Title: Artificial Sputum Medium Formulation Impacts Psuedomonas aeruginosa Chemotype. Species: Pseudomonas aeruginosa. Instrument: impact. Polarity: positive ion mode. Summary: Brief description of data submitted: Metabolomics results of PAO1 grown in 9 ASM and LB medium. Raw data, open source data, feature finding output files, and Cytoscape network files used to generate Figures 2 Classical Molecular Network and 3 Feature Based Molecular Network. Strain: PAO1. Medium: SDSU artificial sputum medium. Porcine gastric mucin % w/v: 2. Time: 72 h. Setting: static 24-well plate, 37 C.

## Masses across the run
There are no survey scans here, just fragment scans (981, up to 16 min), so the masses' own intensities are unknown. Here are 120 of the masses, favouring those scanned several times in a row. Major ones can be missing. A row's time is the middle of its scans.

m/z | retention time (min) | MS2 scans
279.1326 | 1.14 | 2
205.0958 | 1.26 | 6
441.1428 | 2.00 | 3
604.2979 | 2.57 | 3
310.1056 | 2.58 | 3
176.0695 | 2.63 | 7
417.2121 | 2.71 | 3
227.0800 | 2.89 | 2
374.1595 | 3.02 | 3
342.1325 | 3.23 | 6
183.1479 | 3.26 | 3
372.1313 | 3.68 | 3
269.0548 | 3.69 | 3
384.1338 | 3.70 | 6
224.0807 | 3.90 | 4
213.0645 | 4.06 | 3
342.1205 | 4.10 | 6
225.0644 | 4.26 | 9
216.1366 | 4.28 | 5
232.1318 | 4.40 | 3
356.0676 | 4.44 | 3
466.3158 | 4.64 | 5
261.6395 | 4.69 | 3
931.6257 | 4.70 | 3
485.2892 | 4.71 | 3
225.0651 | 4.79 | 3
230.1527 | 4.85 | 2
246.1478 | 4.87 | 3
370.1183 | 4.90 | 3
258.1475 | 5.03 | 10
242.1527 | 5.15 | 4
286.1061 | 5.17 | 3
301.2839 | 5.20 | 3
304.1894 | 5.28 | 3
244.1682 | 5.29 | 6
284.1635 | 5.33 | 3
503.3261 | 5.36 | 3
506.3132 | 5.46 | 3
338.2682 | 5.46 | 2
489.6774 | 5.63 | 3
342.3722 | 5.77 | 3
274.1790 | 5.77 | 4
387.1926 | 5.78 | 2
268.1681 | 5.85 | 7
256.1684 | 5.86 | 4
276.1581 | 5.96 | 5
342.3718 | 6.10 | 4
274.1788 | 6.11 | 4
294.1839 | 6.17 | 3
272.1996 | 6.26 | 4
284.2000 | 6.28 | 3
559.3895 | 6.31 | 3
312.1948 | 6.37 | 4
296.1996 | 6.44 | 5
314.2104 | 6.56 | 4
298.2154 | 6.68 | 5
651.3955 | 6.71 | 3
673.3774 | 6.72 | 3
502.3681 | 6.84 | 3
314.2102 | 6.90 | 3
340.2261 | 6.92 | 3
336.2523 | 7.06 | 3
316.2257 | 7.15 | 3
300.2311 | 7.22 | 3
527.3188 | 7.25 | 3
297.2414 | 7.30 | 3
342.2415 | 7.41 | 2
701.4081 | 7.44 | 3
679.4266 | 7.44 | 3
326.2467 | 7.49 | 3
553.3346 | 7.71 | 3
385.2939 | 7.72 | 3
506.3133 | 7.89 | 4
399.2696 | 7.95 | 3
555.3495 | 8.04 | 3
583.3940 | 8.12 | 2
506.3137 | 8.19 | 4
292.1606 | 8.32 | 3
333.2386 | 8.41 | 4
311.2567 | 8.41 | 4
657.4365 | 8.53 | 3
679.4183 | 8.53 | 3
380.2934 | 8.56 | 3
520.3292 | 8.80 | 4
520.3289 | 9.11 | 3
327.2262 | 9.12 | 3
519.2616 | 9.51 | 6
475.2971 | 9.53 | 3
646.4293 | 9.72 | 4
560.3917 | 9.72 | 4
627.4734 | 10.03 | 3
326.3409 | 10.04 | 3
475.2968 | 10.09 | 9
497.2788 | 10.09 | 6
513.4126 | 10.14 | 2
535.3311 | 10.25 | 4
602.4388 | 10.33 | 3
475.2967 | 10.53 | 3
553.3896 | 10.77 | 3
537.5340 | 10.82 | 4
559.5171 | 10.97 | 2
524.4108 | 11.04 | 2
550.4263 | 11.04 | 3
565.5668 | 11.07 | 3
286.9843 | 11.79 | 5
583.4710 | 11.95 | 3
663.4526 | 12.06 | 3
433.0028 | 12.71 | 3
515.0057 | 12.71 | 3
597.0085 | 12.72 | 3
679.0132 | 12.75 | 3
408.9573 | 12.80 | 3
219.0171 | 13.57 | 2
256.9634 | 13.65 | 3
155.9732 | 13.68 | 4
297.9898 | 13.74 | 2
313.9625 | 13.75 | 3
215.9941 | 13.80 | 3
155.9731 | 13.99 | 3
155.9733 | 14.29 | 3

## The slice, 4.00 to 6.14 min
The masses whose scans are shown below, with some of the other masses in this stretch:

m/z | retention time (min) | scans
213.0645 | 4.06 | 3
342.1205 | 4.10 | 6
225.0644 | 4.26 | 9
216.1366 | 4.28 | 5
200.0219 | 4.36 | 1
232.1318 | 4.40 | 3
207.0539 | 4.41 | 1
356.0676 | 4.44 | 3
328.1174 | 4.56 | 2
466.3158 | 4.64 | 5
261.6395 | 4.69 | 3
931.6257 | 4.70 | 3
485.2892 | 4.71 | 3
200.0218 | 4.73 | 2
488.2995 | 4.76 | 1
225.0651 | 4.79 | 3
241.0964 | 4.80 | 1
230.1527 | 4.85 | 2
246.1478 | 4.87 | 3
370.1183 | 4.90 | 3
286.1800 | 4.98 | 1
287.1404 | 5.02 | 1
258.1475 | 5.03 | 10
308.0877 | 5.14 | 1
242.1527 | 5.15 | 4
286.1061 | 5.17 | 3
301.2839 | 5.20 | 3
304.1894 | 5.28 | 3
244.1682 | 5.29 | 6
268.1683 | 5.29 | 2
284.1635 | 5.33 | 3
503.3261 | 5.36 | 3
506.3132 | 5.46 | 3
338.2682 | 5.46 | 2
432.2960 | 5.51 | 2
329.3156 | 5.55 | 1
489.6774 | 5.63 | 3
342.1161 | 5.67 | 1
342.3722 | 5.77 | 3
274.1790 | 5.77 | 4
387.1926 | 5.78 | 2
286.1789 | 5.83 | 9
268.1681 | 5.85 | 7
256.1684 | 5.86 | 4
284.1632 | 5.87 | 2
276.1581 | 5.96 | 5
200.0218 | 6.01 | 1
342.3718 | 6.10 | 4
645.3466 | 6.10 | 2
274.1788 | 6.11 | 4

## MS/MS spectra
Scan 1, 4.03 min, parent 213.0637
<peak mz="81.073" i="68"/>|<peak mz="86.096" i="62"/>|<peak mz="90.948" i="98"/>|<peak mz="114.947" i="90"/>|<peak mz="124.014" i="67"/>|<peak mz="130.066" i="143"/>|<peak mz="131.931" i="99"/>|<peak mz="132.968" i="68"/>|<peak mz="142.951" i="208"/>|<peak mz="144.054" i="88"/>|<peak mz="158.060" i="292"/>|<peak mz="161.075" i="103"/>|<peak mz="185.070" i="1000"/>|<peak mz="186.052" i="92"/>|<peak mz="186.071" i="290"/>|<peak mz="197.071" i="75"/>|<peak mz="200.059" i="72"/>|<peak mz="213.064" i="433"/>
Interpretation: [M+H]+ of C12H8N2O2; best candidate, uncertain: 2-Amino-3H-phenoxazin-3-one, Nc1cc2nc3ccccc3oc-2cc1=O. Confidence 0.56.
Fragment ions: 158.060 C10H8NO+ | 185.070 C11H9N2O+ | 213.064 C12H9N2O2+ (precursor)
Candidates for C12H8N2O2 [M+H]+, with the chance of each: 2-Amino-3H-phenoxazin-3-one, Nc1cc2nc3ccccc3oc-2cc1=O (0.56) | other (0.44)

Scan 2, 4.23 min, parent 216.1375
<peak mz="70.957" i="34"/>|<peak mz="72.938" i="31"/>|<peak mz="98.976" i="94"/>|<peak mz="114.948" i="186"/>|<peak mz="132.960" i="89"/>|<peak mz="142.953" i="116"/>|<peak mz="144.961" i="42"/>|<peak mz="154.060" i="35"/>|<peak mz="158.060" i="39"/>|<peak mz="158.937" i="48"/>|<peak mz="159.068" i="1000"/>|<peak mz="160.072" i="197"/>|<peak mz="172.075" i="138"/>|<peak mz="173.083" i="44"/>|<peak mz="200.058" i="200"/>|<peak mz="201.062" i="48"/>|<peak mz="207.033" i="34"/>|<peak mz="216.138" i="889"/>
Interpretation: [M+H]+ of C14H17NO; best candidate, uncertain: Pseudane V, CCCCCc1cc(=O)c2ccccc2[nH]1. Confidence 0.57. Likely class: Quinolines and derivatives.
Fragment ions: 172.075 C11H10NO+ | 216.138 C14H18NO+ (precursor)
Candidates for C14H17NO [M+H]+, with the chance of each: Pseudane V, CCCCCc1cc(=O)c2ccccc2[nH]1 (0.57) | 2-isopentylquinoline-4-one, CC(C)CCc1cc(=O)c2ccccc2[nH]1 (0.08) | other (0.35)

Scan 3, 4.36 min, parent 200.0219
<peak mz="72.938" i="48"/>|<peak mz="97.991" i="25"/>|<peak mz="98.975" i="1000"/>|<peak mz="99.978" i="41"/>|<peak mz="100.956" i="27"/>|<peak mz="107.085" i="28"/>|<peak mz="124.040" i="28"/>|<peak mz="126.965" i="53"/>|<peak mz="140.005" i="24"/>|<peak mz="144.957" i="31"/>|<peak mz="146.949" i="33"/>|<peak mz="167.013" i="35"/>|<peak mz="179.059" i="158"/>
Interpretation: Likely inorganic or metal-containing ion. Confidence 0.80.

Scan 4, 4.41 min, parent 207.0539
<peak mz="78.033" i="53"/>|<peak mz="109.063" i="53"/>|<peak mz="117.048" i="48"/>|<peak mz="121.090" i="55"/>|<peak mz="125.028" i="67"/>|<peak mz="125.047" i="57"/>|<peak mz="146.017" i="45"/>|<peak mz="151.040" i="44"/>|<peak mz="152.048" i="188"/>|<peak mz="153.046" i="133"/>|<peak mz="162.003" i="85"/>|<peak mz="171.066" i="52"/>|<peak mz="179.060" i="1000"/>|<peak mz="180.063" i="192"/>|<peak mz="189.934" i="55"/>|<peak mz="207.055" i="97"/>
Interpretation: [M+H-H2O]+ of C13H8N2O2; best candidate, uncertain: phenazine-1-carboxylic acid, O=C(O)c1cccc2nc3ccccc3nc12. A better scan would help confirm this. Confidence 0.60.
Fragment ions: 152.048 C11H6N+ | 179.060 C12H7N2+ | 207.055 C13H7N2O+ (precursor)
Candidates for C13H8N2O2 [M+H-H2O]+, with the chance of each: phenazine-1-carboxylic acid, O=C(O)c1cccc2nc3ccccc3nc12 (0.60) | phenazin-1-yl formate, O=COc1cccc2nc3ccccc3nc12 (0.08) | other (0.32)

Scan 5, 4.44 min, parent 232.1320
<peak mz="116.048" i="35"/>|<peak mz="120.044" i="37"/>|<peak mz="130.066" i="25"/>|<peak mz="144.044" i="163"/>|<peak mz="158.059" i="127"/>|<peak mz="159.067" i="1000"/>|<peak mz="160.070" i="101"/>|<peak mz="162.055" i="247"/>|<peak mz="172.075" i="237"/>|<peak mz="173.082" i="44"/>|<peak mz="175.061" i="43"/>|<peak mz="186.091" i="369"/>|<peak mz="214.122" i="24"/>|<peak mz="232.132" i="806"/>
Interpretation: [M+H]+ of C14H17NO2; best candidate, uncertain: 1-hydroxy-2-pentylquinolin-4-one, CCCCCc1cc(=O)c2ccccc2n1O. Confidence 0.59. Likely class: Quinolines and derivatives.
Fragment ions: 144.044 C9H6NO+ | 158.059 C10H8NO+ | 162.055 C9H8NO2+ | 172.075 C11H10NO+ | 186.091 C12H12NO+ | 232.132 C14H18NO2+ (precursor)
Candidates for C14H17NO2 [M+H]+, with the chance of each: 1-hydroxy-2-pentylquinolin-4-one, CCCCCc1cc(=O)c2ccccc2n1O (0.59) | other (0.41)

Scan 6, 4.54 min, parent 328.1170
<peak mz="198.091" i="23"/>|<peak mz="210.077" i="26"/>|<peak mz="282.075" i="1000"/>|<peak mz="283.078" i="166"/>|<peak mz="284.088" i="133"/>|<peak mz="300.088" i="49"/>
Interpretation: Likely formula C18H17NO5 ([M+H]+, ion C18H18NO5+). Confidence 0.71.
Fragment ions: 282.075 C16H12NO4+ | 284.088 C16H14NO4+

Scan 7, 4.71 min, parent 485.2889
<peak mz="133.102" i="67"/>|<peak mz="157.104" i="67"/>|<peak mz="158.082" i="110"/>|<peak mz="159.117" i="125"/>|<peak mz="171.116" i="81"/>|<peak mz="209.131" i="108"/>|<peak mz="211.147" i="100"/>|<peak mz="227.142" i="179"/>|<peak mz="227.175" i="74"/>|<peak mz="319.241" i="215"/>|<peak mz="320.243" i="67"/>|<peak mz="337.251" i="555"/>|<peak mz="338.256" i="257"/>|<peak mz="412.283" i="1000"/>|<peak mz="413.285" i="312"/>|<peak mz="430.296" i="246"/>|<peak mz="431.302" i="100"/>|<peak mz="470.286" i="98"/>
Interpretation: Best ion formula, uncertain: C22H46O9P+. The call may need more than this one scan.

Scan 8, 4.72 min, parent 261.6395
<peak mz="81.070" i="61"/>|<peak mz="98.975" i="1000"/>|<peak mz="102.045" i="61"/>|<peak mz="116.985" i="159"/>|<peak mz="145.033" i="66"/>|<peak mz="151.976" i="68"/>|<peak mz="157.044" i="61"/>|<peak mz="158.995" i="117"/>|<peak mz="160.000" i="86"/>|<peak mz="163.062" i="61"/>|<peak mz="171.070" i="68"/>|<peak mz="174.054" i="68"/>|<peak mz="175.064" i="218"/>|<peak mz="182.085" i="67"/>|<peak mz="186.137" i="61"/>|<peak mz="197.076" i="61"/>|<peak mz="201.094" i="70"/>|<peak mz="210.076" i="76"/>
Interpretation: Likely inorganic or metal-containing ion. A better scan would help confirm this. Confidence 0.78.

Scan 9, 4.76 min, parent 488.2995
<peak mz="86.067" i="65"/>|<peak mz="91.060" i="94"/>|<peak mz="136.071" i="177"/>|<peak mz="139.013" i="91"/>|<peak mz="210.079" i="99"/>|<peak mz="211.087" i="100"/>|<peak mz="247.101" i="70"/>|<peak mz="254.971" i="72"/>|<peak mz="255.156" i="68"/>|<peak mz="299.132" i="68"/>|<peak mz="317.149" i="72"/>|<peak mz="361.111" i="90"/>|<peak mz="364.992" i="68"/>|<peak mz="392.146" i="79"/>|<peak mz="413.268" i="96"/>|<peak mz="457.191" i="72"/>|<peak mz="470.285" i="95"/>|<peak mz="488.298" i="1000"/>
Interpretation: Best ion formula, uncertain: C26H43NNaO6+. A better scan would help confirm this.

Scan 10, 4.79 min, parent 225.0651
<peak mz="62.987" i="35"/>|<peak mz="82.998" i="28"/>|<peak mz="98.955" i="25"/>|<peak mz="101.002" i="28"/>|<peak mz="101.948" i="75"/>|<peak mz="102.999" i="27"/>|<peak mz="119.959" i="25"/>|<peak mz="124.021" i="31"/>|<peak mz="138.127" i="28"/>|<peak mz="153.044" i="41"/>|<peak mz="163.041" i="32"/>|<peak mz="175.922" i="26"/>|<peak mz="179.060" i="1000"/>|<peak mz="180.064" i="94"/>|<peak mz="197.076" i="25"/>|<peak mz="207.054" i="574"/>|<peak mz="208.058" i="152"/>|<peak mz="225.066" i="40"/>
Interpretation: [M+H]+ of C13H8N2O2; best candidate, uncertain: phenazine-1-carboxylic acid, O=C(O)c1cccc2nc3ccccc3nc12. Confidence 0.62. Likely class: Diazanaphthalenes. A better scan would help confirm this.
Fragment ions: 179.060 C12H7N2+ | 207.054 C13H7N2O+ | 225.066 C13H9N2O2+ (precursor)
Candidates for C13H8N2O2 [M+H]+, with the chance of each: phenazine-1-carboxylic acid, O=C(O)c1cccc2nc3ccccc3nc12 (0.62) | other (0.38)

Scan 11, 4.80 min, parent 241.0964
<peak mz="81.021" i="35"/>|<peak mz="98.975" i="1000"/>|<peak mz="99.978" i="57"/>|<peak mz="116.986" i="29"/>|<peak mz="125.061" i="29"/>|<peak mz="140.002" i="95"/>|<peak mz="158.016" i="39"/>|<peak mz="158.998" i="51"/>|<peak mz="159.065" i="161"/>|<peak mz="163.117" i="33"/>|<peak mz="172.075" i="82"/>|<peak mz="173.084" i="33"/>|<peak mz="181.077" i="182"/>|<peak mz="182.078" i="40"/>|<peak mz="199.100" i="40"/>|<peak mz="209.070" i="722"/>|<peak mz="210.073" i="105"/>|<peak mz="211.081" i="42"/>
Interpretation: Best ion formula, uncertain: C14H13N2O2+. Some main peaks are unassigned, so the spectrum may be mixed.

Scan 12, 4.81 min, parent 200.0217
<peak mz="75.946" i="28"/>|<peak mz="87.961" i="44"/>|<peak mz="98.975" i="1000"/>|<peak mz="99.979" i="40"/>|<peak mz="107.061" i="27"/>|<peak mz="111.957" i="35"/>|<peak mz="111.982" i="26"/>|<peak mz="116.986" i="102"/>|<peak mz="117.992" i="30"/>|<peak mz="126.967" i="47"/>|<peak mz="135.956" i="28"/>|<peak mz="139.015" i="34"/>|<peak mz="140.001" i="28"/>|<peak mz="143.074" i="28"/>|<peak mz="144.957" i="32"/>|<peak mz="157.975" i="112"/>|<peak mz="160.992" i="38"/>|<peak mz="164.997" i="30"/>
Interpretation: Likely inorganic or metal-containing ion. Confidence 0.80.

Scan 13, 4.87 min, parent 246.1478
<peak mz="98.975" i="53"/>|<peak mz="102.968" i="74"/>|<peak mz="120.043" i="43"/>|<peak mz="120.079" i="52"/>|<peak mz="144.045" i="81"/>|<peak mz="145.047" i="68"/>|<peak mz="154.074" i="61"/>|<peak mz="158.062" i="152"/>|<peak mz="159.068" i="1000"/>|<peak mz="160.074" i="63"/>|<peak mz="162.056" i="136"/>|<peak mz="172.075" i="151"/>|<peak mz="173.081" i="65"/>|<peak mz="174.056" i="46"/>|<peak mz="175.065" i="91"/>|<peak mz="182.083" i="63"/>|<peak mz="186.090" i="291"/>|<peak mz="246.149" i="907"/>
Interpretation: Likely formula C15H19NO2 ([M+H]+, ion C15H20NO2+). A better scan would help confirm this. Confidence 0.78.
Fragment ions: 120.043 C7H6NO+ | 120.079 C8H10N+ | 144.045 C9H6NO+ | 160.074 C10H10NO+ | 172.075 C11H10NO+ | 186.090 C12H12NO+ | 246.149 C15H20NO2+ (precursor)
Candidates for C15H19NO2 [M+H]+, with the chance of each: 2-(4-ethoxybutyl)-1H-quinolin-4-one, CCOCCCCc1cc(=O)c2ccccc2[nH]1 (0.20) | other (0.80)

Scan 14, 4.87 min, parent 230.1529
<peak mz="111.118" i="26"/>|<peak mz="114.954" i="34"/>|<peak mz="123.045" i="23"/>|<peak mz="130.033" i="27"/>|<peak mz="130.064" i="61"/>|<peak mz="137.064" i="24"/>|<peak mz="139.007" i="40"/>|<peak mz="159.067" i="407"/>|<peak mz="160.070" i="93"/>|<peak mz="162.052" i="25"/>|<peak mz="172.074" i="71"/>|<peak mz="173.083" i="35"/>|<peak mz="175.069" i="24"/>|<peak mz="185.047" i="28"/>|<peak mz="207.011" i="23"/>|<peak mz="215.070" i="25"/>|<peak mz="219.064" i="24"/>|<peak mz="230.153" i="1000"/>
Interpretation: Likely formula C15H19NO ([M+H]+, ion C15H20NO+). A better scan would help confirm this. Confidence 0.90.
Fragment ions: 130.064 C9H8N+ | 172.074 C11H10NO+ | 230.153 C15H20NO+ (precursor)
Candidates for C15H19NO [M+H]+, with the chance of each: 2-hexyl-1H-quinolin-4-one, CCCCCCc1cc(=O)c2ccccc2[nH]1 (in silico) (0.10) | other (0.90)

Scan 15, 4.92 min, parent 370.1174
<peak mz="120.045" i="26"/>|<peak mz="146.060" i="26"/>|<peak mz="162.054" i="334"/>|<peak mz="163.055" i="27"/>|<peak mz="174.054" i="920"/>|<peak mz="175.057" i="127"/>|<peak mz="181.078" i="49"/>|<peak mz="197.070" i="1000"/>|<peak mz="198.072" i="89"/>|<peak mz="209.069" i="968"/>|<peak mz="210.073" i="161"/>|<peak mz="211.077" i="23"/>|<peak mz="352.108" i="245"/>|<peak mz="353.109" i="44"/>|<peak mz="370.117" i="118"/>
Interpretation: Precursor loses H2O to 352.108. No confident formula. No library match.

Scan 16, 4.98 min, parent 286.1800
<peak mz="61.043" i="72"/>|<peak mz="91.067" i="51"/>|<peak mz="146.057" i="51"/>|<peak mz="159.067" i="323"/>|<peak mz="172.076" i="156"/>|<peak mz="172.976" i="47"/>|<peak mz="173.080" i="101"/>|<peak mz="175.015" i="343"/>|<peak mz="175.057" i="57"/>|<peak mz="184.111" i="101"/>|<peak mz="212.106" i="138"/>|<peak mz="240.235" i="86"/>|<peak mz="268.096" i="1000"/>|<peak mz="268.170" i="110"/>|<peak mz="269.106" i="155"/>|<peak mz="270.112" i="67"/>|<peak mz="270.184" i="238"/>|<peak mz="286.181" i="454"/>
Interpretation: Best ion formula, uncertain: C18H24NO2+. A better scan would help confirm this. Some main peaks are unassigned, so the spectrum may be mixed.

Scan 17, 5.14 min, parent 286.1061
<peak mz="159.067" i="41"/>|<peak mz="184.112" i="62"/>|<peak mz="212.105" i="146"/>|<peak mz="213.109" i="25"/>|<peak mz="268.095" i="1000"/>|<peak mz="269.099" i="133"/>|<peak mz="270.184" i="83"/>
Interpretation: [M+H]+ of C16H15NO4, probably Coumarin 343, O=C(O)c1cc2cc3c4c(c2oc1=O)CCCN4CCC3. Confidence 0.73. Likely class: Coumarins and derivatives.
Fragment ions: 184.112 C13H14N+ | 212.105 C14H14NO+ | 268.095 C16H14NO3+
Candidates for C16H15NO4 [M+H]+, with the chance of each: Coumarin 343, O=C(O)c1cc2cc3c4c(c2oc1=O)CCCN4CCC3 (0.73) | other (0.27)

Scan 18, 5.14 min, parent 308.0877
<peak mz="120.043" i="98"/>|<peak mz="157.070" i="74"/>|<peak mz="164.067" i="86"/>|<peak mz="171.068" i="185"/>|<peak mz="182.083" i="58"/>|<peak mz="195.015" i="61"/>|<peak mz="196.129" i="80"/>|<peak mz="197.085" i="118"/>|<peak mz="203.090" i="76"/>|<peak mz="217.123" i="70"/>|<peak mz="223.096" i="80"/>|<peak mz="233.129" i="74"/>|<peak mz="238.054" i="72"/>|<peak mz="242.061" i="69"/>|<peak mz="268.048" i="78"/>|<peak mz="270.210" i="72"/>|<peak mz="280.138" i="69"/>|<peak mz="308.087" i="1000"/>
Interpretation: Comes out with scan 17, and together they fit one molecule, C16H15NO4, as [M+H]+ there and [M+Na]+ here. That would make the ion C16H15NNaO4+.

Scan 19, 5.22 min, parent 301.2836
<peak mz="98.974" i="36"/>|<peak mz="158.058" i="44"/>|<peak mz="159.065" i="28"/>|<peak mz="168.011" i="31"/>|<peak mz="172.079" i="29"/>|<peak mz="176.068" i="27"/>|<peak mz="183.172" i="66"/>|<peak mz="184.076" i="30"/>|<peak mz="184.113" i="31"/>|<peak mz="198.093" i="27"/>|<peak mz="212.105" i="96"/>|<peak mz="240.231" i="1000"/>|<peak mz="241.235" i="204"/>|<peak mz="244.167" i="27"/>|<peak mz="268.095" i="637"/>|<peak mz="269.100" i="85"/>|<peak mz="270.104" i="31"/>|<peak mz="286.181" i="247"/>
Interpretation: [M+H]+ of C17H36N2O2; a weak lead is lauramidopropyl dimethylamine oxide, CCCCCCCCCCCC(=O)NCCC[N+](C)(C)[O-] or something close to it. Some main peaks are unassigned, so the spectrum may be mixed.

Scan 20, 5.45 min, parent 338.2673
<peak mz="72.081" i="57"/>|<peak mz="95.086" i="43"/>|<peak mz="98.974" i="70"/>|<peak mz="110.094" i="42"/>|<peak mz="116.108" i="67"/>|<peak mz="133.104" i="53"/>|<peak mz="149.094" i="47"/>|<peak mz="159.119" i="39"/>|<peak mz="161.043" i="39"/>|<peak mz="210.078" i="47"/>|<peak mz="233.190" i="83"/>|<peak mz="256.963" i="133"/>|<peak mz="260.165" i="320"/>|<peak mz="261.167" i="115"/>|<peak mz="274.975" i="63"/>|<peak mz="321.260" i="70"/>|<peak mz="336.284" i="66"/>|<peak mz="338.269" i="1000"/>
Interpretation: Best ion formula, uncertain: C20H36NO3+.

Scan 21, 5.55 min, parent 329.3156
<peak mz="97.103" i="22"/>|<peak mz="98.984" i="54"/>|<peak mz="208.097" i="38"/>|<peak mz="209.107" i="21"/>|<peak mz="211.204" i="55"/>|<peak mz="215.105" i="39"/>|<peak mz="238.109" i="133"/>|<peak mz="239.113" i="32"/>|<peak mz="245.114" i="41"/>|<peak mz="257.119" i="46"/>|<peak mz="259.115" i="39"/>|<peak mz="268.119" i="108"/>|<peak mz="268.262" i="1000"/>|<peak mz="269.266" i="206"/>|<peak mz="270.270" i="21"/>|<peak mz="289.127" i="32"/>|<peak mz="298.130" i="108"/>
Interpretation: [M+H]+ of C19H40N2O2; a weak lead is N,N-dimethyl-3-(tetradecanoylamino)propan-1-amine oxide, CCCCCCCCCCCCCC(=O)NCCC[N+](C)(C)[O-] or something close to it. Confidence 0.53.
Fragment ions: 211.204 C14H27O+ | 268.262 C17H34NO+

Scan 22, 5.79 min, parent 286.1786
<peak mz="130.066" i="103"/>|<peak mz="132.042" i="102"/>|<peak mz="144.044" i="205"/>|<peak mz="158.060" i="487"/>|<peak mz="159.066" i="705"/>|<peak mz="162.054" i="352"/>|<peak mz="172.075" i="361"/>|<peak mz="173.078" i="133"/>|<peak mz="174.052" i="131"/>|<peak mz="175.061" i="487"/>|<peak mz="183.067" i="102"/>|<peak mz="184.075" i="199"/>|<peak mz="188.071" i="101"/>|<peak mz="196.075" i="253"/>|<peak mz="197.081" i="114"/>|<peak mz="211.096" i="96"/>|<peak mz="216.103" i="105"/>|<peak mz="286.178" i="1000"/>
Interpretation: [M+H]+ of C18H23NO2; best candidate, uncertain: 1-hydroxy-2-(non-1-en-1-yl)quinolin-4-one, CCCCCCCC=Cc1cc(=O)c2ccccc2n1O. Confidence 0.56. Likely class: Quinolines and derivatives.
Fragment ions: 144.044 C9H6NO+ | 158.060 C10H8NO+ | 162.054 C9H8NO2+ | 172.075 C11H10NO+ | 184.075 C12H10NO+ | 188.071 C11H10NO2+ | 286.178 C18H24NO2+ (precursor)
Candidates for C18H23NO2 [M+H]+, with the chance of each: 1-hydroxy-2-(non-1-en-1-yl)quinolin-4-one, CCCCCCCC=Cc1cc(=O)c2ccccc2n1O (0.56) | CCCCCC=CCc1c(C)c(O)c2ccccc2[n+]1[O-] (0.17) | other (0.27)

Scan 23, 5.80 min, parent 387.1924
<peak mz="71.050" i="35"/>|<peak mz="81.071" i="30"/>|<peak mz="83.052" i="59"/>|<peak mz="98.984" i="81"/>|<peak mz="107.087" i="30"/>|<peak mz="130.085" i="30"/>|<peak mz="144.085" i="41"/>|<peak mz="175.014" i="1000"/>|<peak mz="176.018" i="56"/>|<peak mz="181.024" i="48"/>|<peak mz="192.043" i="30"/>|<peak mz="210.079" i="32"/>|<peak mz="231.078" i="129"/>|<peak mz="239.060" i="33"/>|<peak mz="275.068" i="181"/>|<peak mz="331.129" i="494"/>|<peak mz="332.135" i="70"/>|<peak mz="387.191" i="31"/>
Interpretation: Best ion formula, uncertain: C19H32O6P+. Confidence 0.66.
Fragment ions: 98.984 H4O4P+ | 175.014 C6H8O4P+ | 181.024 C5H10O5P+ | 231.078 C10H16O4P+ | 275.068 C11H16O6P+ | 331.129 C15H24O6P+ | 387.191 C19H32O6P+ (precursor)
Candidates for C19H31O6P [M+H]+, with the chance of each: CC(C)(C)c1ccc(OP2(=O)OCC(CO)(CO)CO2)c(C(C)(C)C)c1 (in silico) (0.18) | other (0.82)

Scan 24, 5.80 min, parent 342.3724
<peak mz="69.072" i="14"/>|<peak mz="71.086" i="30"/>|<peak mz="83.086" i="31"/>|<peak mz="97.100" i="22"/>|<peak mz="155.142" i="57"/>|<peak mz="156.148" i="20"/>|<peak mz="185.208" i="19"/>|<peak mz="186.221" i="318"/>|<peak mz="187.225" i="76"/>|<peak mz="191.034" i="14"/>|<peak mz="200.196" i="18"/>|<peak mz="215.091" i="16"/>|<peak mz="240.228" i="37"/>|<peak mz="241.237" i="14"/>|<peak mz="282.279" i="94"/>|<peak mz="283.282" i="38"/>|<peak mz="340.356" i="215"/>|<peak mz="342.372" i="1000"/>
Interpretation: Best ion formula, uncertain: C22H48NO+. A better scan would help confirm this.

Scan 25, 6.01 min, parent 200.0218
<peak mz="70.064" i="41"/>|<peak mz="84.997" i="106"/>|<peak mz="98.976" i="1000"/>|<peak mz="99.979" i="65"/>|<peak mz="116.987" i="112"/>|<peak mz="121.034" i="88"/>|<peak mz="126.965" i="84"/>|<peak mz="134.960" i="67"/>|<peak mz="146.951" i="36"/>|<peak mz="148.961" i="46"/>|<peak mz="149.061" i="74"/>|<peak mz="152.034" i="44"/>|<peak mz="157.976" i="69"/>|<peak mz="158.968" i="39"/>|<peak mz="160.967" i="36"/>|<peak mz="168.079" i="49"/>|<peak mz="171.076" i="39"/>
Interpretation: Likely inorganic or metal-containing ion. Confidence 0.80.

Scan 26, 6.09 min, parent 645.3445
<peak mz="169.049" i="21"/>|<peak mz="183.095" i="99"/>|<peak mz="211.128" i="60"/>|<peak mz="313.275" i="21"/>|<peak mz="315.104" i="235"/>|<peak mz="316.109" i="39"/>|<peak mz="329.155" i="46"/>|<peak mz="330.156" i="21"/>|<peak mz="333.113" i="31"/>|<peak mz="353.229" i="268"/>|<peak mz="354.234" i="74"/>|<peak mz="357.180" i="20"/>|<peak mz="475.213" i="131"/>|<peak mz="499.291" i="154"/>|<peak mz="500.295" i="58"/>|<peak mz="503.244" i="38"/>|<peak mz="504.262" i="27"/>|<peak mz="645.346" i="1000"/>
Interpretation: Likely formula C30H54O13 ([M+Na]+, ion C30H54NaO13+). Confidence 0.78.
Fragment ions: 169.049 C8H9O4+ | 211.128 C10H20NaO3+ | 499.291 C26H43O9+ | 645.346 C30H54NaO13+ (precursor)
Candidates for C30H54O13 [M+Na]+, with the chance of each: CCCCCCCC(CC(=O)O)OC(=O)CC(CCCCC)OC1OC(C)C(O)C(O)C1OC1OC(C)C(O)C(O)C1O (0.39) | CCCCCCCC(CC(=O)OC(CCCCC)CC(=O)O)OC1OC(C)C(O)C(O)C1OC1OC(C)C(O)C(O)C1O (0.05) | other (0.56)

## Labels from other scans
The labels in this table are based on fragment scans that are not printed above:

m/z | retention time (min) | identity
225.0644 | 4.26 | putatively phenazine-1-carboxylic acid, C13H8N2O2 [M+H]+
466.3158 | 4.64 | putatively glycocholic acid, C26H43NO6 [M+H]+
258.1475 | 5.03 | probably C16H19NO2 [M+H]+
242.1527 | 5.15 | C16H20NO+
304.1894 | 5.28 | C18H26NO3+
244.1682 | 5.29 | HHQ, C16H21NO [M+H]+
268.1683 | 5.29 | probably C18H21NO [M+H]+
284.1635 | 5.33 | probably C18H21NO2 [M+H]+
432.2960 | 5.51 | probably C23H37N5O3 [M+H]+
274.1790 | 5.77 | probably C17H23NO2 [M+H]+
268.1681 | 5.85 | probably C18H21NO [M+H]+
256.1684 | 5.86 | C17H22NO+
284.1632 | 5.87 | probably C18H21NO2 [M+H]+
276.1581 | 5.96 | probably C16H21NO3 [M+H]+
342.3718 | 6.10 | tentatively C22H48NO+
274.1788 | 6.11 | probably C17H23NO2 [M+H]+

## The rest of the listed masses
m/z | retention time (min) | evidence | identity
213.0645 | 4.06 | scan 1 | tentatively 2-Amino-3H-phenoxazin-3-one, C12H8N2O2 [M+H]+
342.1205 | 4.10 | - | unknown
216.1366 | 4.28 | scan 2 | tentatively Pseudane V, C14H17NO [M+H]+
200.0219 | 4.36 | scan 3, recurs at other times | probably an inorganic or metal-containing ion (perhaps background, or a peak's tail)
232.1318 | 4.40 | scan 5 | tentatively 1-hydroxy-2-pentylquinolin-4-one, C14H17NO2 [M+H]+
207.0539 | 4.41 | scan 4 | tentatively phenazine-1-carboxylic acid, C13H8N2O2 [M+H-H2O]+
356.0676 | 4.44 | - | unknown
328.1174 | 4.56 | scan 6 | probably C18H17NO5 [M+H]+
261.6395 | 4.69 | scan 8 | probably an inorganic or metal-containing ion
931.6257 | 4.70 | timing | probably [2M+H]+ of the molecule that gives 466.3158 (putatively glycocholic acid)
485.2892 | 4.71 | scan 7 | tentatively C22H46O9P+
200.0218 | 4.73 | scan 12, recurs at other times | probably an inorganic or metal-containing ion (perhaps background, or a peak's tail)
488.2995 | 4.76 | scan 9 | tentatively C26H43NNaO6+
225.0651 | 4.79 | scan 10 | tentatively phenazine-1-carboxylic acid, C13H8N2O2 [M+H]+
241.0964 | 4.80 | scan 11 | tentatively C14H13N2O2+ (the spectrum may be mixed)
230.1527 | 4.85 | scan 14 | probably C15H19NO [M+H]+
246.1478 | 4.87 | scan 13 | probably C15H19NO2 [M+H]+
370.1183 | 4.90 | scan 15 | unknown
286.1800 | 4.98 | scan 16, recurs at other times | tentatively C18H24NO2+ (the spectrum may be mixed) (perhaps background, or a peak's tail)
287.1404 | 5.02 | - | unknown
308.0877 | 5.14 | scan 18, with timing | probably [M+Na]+ of the molecule that gives 286.1061 (likely Coumarin 343), usually a lab contaminant
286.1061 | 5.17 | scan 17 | likely Coumarin 343, C16H15NO4 [M+H]+, usually a lab contaminant
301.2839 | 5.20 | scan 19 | tentatively lauramidopropyl dimethylamine oxide or an isomer, C17H36N2O2 [M+H]+ (the spectrum may be mixed), usually a lab contaminant
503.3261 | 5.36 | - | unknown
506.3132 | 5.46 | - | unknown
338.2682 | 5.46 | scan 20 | tentatively C20H36NO3+
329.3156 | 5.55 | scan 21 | tentatively N,N-dimethyl-3-(tetradecanoylamino)propan-1-amine oxide or an isomer, C19H40N2O2 [M+H]+, usually a lab contaminant
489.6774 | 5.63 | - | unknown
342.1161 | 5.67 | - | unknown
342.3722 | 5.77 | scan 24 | tentatively C22H48NO+
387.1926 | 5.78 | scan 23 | tentatively C19H32O6P+
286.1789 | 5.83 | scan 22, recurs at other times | tentatively 1-hydroxy-2-(non-1-en-1-yl)quinolin-4-one, C18H23NO2 [M+H]+ (perhaps background, or a peak's tail)
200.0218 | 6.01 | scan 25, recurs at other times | probably an inorganic or metal-containing ion (perhaps background, or a peak's tail)
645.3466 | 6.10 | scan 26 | probably C30H54O13 [M+Na]+

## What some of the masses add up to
- At 4.64 min, 2 masses probably come from one molecule, putatively glycocholic acid (C26H43NO6): 466.3158 [M+H]+ and 931.6257 [2M+H]+.
- At 5.17 min, 2 masses probably come from one molecule, likely Coumarin 343 (C16H15NO4), usually a lab contaminant: 286.1061 [M+H]+ and 308.0877 [M+Na]+.